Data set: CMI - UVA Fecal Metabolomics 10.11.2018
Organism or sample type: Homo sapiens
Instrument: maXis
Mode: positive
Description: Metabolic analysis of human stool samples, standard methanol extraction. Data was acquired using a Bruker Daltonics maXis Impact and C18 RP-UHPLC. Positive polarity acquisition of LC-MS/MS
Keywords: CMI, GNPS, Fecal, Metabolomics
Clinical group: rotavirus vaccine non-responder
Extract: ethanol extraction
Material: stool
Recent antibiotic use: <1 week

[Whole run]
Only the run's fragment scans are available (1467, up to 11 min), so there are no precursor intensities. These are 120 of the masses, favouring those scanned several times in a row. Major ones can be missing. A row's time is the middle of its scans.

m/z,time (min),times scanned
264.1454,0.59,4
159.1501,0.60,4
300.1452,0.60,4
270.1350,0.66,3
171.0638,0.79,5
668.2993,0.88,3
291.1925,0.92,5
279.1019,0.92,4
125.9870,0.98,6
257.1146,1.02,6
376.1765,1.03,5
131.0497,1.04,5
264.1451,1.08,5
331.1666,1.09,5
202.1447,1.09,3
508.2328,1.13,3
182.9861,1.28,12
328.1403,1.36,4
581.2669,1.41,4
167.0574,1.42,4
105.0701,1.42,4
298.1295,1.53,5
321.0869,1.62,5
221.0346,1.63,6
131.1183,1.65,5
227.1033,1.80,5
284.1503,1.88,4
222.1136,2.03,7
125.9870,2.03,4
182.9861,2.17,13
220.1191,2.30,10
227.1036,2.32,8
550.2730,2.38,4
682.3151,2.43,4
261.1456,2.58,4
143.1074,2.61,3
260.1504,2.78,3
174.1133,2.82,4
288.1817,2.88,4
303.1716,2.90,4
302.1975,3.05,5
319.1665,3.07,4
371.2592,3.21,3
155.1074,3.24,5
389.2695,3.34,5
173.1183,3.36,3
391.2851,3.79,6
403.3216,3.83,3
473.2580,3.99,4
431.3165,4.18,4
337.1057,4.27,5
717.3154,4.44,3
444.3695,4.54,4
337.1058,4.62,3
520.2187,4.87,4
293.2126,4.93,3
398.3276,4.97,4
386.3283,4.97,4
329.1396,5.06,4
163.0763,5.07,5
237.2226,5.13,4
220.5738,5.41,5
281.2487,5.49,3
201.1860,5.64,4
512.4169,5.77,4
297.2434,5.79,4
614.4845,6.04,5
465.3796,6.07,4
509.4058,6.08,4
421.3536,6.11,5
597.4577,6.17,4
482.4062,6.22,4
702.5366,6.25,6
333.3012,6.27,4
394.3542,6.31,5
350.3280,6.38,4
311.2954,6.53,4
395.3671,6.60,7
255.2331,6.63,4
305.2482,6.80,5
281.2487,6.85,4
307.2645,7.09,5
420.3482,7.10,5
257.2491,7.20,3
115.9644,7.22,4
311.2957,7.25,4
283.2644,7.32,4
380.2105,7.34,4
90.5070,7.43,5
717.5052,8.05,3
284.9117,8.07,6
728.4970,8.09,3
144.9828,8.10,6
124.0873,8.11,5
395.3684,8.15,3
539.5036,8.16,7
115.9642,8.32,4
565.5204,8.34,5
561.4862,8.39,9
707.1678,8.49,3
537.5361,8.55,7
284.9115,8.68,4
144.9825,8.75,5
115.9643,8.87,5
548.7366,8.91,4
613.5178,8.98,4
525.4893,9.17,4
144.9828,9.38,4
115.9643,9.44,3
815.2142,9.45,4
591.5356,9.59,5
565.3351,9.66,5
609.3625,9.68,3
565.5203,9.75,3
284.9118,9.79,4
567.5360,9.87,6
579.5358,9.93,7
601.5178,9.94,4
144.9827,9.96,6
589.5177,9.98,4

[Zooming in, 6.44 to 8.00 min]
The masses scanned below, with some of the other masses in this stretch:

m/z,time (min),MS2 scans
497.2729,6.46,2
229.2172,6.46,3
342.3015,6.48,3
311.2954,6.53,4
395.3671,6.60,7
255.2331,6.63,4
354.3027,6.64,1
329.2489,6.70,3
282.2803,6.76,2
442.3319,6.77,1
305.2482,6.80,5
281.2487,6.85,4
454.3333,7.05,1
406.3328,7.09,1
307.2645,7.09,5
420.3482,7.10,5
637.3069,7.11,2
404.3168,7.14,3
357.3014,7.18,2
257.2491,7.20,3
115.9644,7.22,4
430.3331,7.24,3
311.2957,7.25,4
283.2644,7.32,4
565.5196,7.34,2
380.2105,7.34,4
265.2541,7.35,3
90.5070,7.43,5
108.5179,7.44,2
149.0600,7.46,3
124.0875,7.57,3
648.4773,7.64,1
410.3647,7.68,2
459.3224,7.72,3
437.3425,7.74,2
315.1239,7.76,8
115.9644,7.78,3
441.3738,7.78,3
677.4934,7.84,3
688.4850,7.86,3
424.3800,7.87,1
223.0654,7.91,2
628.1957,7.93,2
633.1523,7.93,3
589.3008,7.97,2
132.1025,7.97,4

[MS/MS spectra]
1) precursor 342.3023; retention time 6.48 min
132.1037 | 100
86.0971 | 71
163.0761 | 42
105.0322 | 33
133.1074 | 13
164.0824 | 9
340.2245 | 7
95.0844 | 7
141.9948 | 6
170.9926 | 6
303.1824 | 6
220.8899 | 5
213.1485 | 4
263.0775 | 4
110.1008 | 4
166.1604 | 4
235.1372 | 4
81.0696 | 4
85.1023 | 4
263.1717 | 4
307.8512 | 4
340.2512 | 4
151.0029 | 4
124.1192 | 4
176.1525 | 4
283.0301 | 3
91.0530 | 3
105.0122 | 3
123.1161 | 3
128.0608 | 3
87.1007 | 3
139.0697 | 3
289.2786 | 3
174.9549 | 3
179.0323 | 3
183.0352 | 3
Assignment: The ion is C20H40NO3+. A better scan would help confirm this.

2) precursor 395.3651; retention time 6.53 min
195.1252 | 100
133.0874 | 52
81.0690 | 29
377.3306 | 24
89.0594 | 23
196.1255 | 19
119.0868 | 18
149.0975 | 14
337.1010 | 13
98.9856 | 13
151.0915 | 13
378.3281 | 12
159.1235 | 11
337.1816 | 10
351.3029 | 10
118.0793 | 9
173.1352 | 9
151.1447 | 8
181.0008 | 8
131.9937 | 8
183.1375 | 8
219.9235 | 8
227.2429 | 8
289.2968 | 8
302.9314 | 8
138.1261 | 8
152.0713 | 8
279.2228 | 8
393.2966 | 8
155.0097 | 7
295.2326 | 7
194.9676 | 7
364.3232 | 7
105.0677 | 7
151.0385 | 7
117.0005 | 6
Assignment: Low-mass fragments fit 152.0713 C8H10NO2+, 149.0975 C10H13O+, 119.0868 C9H11+, 89.0594 C4H9O2+. No formula scored well. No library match.

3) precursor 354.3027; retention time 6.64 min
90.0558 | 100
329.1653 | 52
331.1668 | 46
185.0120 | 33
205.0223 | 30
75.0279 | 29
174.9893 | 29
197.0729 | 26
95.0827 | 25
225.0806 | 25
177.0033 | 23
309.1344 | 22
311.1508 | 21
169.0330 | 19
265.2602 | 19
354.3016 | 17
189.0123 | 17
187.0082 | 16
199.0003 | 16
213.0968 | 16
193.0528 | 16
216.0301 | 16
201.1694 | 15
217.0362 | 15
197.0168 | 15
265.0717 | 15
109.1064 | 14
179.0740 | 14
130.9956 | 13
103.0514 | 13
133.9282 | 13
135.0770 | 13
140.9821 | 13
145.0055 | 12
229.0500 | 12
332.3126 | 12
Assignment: Best ion formula, uncertain: C21H40NO3+. Much of the strong signal is not assigned to this ion.

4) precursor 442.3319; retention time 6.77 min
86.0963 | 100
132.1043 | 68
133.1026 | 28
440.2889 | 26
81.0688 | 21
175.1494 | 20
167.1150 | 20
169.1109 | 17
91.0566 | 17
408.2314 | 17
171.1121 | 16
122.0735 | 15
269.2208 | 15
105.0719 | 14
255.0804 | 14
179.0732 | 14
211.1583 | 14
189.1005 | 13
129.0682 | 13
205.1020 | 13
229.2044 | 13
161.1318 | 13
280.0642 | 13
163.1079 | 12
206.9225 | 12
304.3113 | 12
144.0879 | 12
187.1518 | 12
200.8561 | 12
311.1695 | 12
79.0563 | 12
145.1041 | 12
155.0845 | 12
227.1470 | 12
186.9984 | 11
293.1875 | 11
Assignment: Low-mass fragments fit 163.1079 C6H15N2O3+, 133.1026 C10H13+, 86.0963 C5H12N+. No formula scored well. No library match.

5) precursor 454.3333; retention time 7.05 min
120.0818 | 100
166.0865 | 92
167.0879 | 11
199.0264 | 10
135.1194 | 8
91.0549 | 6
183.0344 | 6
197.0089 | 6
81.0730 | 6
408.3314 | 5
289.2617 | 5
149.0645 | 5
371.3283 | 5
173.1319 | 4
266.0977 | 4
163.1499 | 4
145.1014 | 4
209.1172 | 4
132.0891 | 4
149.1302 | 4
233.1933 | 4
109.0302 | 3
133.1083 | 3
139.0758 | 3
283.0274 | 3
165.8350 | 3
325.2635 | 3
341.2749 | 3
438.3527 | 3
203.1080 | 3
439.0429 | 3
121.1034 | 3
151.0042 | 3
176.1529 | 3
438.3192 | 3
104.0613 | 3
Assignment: Peaks explained: 166.0865 C9H12NO2+, 120.0818 C8H10N+. Likely formula C29H43NO3 ([M+H]+, ion C29H44NO3+). Likely class: Carboxylic acids and derivatives.

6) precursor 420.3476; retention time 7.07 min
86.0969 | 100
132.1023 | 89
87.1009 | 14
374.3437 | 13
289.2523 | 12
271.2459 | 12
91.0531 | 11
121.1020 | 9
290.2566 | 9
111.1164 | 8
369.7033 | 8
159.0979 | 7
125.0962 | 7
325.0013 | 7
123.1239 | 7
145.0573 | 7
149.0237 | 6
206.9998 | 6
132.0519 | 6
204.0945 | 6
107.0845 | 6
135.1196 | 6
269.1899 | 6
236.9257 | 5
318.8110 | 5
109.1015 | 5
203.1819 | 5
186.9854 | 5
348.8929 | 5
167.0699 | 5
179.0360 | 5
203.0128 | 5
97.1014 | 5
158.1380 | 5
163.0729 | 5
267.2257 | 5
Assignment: Fragment formulas: 374.3437 C25H44NO+, 289.2523 C20H33O+, 132.1023 C6H14NO2+, 121.1020 C9H13+, 111.1164 C8H15+, 86.0969 C5H12N+. Likely formula C26H45NO3 ([M+H]+, ion C26H46NO3+). Likely class: Carboxylic acids and derivatives.

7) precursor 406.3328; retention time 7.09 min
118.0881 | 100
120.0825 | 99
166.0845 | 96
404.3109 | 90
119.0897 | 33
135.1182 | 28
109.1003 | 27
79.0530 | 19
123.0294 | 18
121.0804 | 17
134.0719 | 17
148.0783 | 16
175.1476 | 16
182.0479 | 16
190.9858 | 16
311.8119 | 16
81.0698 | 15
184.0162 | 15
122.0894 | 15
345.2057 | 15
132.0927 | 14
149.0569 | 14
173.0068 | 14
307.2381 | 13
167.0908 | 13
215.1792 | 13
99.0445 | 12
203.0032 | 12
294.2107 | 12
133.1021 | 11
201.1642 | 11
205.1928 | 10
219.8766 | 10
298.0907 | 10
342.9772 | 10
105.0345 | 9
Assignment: Assigned product ions: 215.1792 C16H23+, 135.1182 C10H15+, 99.0445 C5H7O2+, 81.0698 C6H9+. Best ion formula, uncertain: C25H44NO3+. Much of the strong signal is not assigned to this ion.

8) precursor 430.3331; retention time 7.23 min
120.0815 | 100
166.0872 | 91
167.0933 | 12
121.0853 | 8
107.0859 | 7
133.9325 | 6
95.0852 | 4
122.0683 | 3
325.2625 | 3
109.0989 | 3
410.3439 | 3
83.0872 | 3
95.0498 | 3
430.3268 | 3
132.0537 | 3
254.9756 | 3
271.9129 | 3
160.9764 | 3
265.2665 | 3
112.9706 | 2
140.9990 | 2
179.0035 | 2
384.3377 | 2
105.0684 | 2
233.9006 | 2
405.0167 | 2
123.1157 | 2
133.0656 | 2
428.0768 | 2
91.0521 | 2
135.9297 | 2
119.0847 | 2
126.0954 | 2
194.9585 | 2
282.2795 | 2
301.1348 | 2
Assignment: Peaks explained: 166.0872 C9H12NO2+, 120.0815 C8H10N+, 107.0859 C8H11+, 95.0852 C7H11+. Likely formula C27H43NO3 ([M+H]+, ion C27H44NO3+). Likely class: Carboxylic acids and derivatives.

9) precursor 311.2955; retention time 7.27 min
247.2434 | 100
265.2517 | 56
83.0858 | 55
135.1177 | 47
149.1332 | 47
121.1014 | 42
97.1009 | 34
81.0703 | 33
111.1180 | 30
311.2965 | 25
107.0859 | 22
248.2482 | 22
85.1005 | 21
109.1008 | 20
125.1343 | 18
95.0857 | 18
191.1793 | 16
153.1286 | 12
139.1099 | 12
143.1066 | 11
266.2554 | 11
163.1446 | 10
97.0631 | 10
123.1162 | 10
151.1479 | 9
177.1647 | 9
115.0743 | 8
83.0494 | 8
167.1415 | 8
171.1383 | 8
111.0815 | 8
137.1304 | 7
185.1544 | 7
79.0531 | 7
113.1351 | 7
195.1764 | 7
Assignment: Fragment formulas: 247.2434 C18H31+, 149.1332 C11H17+, 135.1177 C10H15+, 121.1014 C9H13+, 97.1009 C7H13+, 83.0858 C6H11+. Likely formula C20H38O2 ([M+H]+, ion C20H39O2+). Likely class: Fatty Acyls.

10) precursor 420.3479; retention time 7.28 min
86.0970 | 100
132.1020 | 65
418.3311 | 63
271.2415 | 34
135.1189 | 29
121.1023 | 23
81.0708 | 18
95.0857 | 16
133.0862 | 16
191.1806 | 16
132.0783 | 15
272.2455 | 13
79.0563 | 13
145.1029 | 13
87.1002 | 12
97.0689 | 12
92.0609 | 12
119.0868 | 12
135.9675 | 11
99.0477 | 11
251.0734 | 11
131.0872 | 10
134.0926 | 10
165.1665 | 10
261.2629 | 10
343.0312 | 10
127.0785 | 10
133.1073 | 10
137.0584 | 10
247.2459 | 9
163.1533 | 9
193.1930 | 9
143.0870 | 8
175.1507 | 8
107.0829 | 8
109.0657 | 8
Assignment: Peaks explained: 132.1020 C6H14NO2+, 86.0970 C5H12N+. The ion is C26H46NO3+.

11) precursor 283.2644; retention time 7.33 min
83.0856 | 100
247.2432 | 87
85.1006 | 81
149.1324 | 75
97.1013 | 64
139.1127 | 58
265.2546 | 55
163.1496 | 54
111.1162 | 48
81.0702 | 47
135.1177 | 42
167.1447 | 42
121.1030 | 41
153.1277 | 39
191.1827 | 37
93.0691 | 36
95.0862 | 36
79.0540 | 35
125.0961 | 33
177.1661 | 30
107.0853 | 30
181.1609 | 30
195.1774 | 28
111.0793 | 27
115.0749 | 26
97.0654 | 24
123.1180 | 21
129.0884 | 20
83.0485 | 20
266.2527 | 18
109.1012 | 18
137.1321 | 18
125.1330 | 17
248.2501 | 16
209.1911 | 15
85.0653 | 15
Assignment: Assigned ions: 247.2432 C18H31+, 85.1006 C6H13+, 83.0856 C6H11+. The ion is C18H35O2+.

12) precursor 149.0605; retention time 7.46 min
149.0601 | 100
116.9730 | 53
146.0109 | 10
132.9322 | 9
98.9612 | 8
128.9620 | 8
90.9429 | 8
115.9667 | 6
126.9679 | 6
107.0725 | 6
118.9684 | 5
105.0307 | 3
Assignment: Best ion formula, uncertain: C9H9O2+. A better scan would help confirm this.

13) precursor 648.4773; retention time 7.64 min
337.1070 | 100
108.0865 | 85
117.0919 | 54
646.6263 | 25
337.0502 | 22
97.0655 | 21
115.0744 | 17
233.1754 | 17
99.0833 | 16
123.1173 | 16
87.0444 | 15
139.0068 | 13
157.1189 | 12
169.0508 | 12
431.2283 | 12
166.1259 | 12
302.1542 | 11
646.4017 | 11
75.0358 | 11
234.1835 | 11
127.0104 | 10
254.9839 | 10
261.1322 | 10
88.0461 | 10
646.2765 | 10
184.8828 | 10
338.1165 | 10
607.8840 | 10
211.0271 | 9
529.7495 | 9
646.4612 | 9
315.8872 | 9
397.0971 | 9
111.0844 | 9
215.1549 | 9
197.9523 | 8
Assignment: Low-mass fragments fit 123.1173 C9H15+, 117.0919 C6H13O2+, 97.0655 C6H9O+, 87.0444 C4H7O2+. No formula scored well. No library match.

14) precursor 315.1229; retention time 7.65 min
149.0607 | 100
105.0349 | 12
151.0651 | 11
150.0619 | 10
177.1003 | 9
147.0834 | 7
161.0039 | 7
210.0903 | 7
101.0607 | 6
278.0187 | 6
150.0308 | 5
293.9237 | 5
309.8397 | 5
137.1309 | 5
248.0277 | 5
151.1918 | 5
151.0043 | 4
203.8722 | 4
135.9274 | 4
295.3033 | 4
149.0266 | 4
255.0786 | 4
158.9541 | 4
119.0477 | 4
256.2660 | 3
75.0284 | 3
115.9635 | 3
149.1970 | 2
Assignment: [M+H]+ of C18H18O5; best candidate, uncertain: Diethylene glycol dibenzoate, O=C(OCCOCCOC(=O)c1ccccc1)c1ccccc1. A better scan would help confirm this.
Candidates for C18H18O5 [M+H]+, with the chance of each:
0.62 Diethylene glycol dibenzoate, O=C(OCCOCCOC(=O)c1ccccc1)c1ccccc1
0.38 other

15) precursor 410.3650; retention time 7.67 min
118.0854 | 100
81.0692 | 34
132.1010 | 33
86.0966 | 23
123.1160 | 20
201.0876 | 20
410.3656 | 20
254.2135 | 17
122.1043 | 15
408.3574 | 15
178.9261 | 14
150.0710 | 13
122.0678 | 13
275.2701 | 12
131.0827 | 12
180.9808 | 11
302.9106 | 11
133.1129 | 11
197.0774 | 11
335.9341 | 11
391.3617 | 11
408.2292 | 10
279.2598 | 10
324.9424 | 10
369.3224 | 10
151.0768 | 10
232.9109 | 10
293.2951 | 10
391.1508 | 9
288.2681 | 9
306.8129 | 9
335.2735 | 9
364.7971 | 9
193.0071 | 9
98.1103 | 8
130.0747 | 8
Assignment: Assigned product ions: 254.2135 C15H28NO2+, 151.0768 C9H11O2+, 86.0966 C5H12N+. Best ion formula, uncertain: C25H48NO3+.

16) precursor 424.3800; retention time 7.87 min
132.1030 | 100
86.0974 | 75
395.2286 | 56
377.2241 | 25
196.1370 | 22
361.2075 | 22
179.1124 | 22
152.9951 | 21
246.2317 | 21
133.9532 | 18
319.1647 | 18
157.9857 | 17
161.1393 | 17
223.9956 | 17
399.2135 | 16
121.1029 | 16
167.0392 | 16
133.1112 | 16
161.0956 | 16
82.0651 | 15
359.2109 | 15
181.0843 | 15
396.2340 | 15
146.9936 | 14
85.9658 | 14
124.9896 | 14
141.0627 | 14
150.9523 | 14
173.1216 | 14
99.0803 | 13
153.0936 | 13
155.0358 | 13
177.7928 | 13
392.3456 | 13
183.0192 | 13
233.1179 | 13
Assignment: Fragment formulas: 132.1030 C6H14NO2+, 86.0974 C5H12N+. Best ion formula, uncertain: C26H50NO3+. Much of the strong signal is not assigned to this ion.

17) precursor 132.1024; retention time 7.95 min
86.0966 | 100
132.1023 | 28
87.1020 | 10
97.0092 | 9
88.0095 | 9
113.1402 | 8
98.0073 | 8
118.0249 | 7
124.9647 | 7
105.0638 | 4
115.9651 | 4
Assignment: Likely formula C6H13NO2 ([M+H]+, ion C6H14NO2+). Likely class: Carboxylic acids and derivatives.
Candidates for C6H13NO2 [M+H]+, with the chance of each:
0.13 Leucine, CC(C)CC(N)C(=O)O
0.06 Isoleucine, CCC(C)C(N)C(=O)O
0.04 Norleucine, CCCCC(N)C(=O)O
0.77 other

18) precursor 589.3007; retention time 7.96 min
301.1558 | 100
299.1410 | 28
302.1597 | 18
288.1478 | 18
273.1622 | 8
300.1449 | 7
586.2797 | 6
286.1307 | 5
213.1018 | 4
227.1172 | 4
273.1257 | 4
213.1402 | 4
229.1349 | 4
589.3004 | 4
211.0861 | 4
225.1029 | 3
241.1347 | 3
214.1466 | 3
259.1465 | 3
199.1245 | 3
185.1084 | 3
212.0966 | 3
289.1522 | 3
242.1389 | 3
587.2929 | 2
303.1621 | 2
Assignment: Assigned ions: 301.1558 C17H21N2O3+, 299.1410 C17H19N2O3+, 286.1307 C13H20NO6+, 273.1622 C16H21N2O2+, 273.1257 C15H17N2O3+, 213.1402 C14H17N2+. Likely formula C33H40N4O6 ([M+H]+, ion C33H41N4O6+).
Candidates for C33H40N4O6 [M+H]+, with the chance of each:
0.25 CCC1=C(C)C(=Cc2[nH]c(Cc3[nH]c(C=C4NC(=O)C(CC)=C4C)c(C)c3CCC(=O)O)c(CCC(=O)O)c2C)NC1=O
0.20 CCC1=C(C)C(=Cc2[nH]c(Cc3[nH]c(C=C4NC(=O)C(C)=C4CC)c(C)c3CCC(=O)O)c(CCC(=O)O)c2C)NC1=O
0.06 CCC1=C(C)C(=O)N=C1Cc1[nH]c(Cc2[nH]c(CC3=NC(=O)C(C)=C3CC)c(C)c2CCC(=O)O)c(CCC(=O)O)c1C
0.04 CCC1=C(C)C(=O)NC1=Cc1[nH]c(Cc2[nH]c(CC3=NC(=O)C(C)=C3CC)c(CCC(=O)O)c2C)c(C)c1CCC(=O)O
0.45 other

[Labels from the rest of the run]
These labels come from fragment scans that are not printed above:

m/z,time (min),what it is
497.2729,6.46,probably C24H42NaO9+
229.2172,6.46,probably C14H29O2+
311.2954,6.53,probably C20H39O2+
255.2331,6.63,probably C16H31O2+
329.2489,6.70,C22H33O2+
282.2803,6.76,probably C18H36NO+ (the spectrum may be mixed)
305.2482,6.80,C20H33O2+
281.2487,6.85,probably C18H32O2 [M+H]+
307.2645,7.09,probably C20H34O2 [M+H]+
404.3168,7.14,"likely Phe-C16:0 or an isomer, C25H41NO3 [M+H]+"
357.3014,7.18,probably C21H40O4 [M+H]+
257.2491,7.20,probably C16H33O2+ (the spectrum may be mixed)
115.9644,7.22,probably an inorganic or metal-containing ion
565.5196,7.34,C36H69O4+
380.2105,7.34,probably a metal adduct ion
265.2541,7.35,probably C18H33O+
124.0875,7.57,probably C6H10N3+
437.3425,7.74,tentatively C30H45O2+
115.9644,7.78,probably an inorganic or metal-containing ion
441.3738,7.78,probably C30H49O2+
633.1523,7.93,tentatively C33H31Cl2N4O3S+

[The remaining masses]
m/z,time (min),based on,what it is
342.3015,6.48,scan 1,probably C20H40NO3+
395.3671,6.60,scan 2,unlabelled
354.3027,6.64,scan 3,tentatively C21H40NO3+ (the spectrum may be mixed)
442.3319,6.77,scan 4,unlabelled
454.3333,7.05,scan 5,probably C29H43NO3 [M+H]+
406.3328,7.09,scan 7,tentatively C25H44NO3+ (the spectrum may be mixed)
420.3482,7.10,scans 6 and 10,probably C26H45NO3 [M+H]+
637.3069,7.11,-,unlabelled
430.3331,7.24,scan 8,probably C27H43NO3 [M+H]+
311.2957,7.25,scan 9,probably C20H38O2 [M+H]+
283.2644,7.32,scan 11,C18H35O2+
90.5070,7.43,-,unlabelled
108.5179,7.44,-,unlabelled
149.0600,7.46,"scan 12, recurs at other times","tentatively C9H9O2+ (perhaps background, or a peak's tail)"
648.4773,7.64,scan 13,unlabelled
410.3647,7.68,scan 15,tentatively C25H48NO3+
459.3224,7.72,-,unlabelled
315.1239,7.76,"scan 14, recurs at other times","tentatively Diethylene glycol dibenzoate, C18H18O5 [M+H]+, usually a lab contaminant (perhaps background, or a peak's tail)"
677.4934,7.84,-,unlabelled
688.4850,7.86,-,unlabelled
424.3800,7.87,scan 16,tentatively C26H50NO3+ (the spectrum may be mixed)
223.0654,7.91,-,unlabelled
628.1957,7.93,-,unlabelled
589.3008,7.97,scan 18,probably C33H40N4O6 [M+H]+
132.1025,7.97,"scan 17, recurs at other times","probably C6H13NO2 [M+H]+ (perhaps background, or a peak's tail)"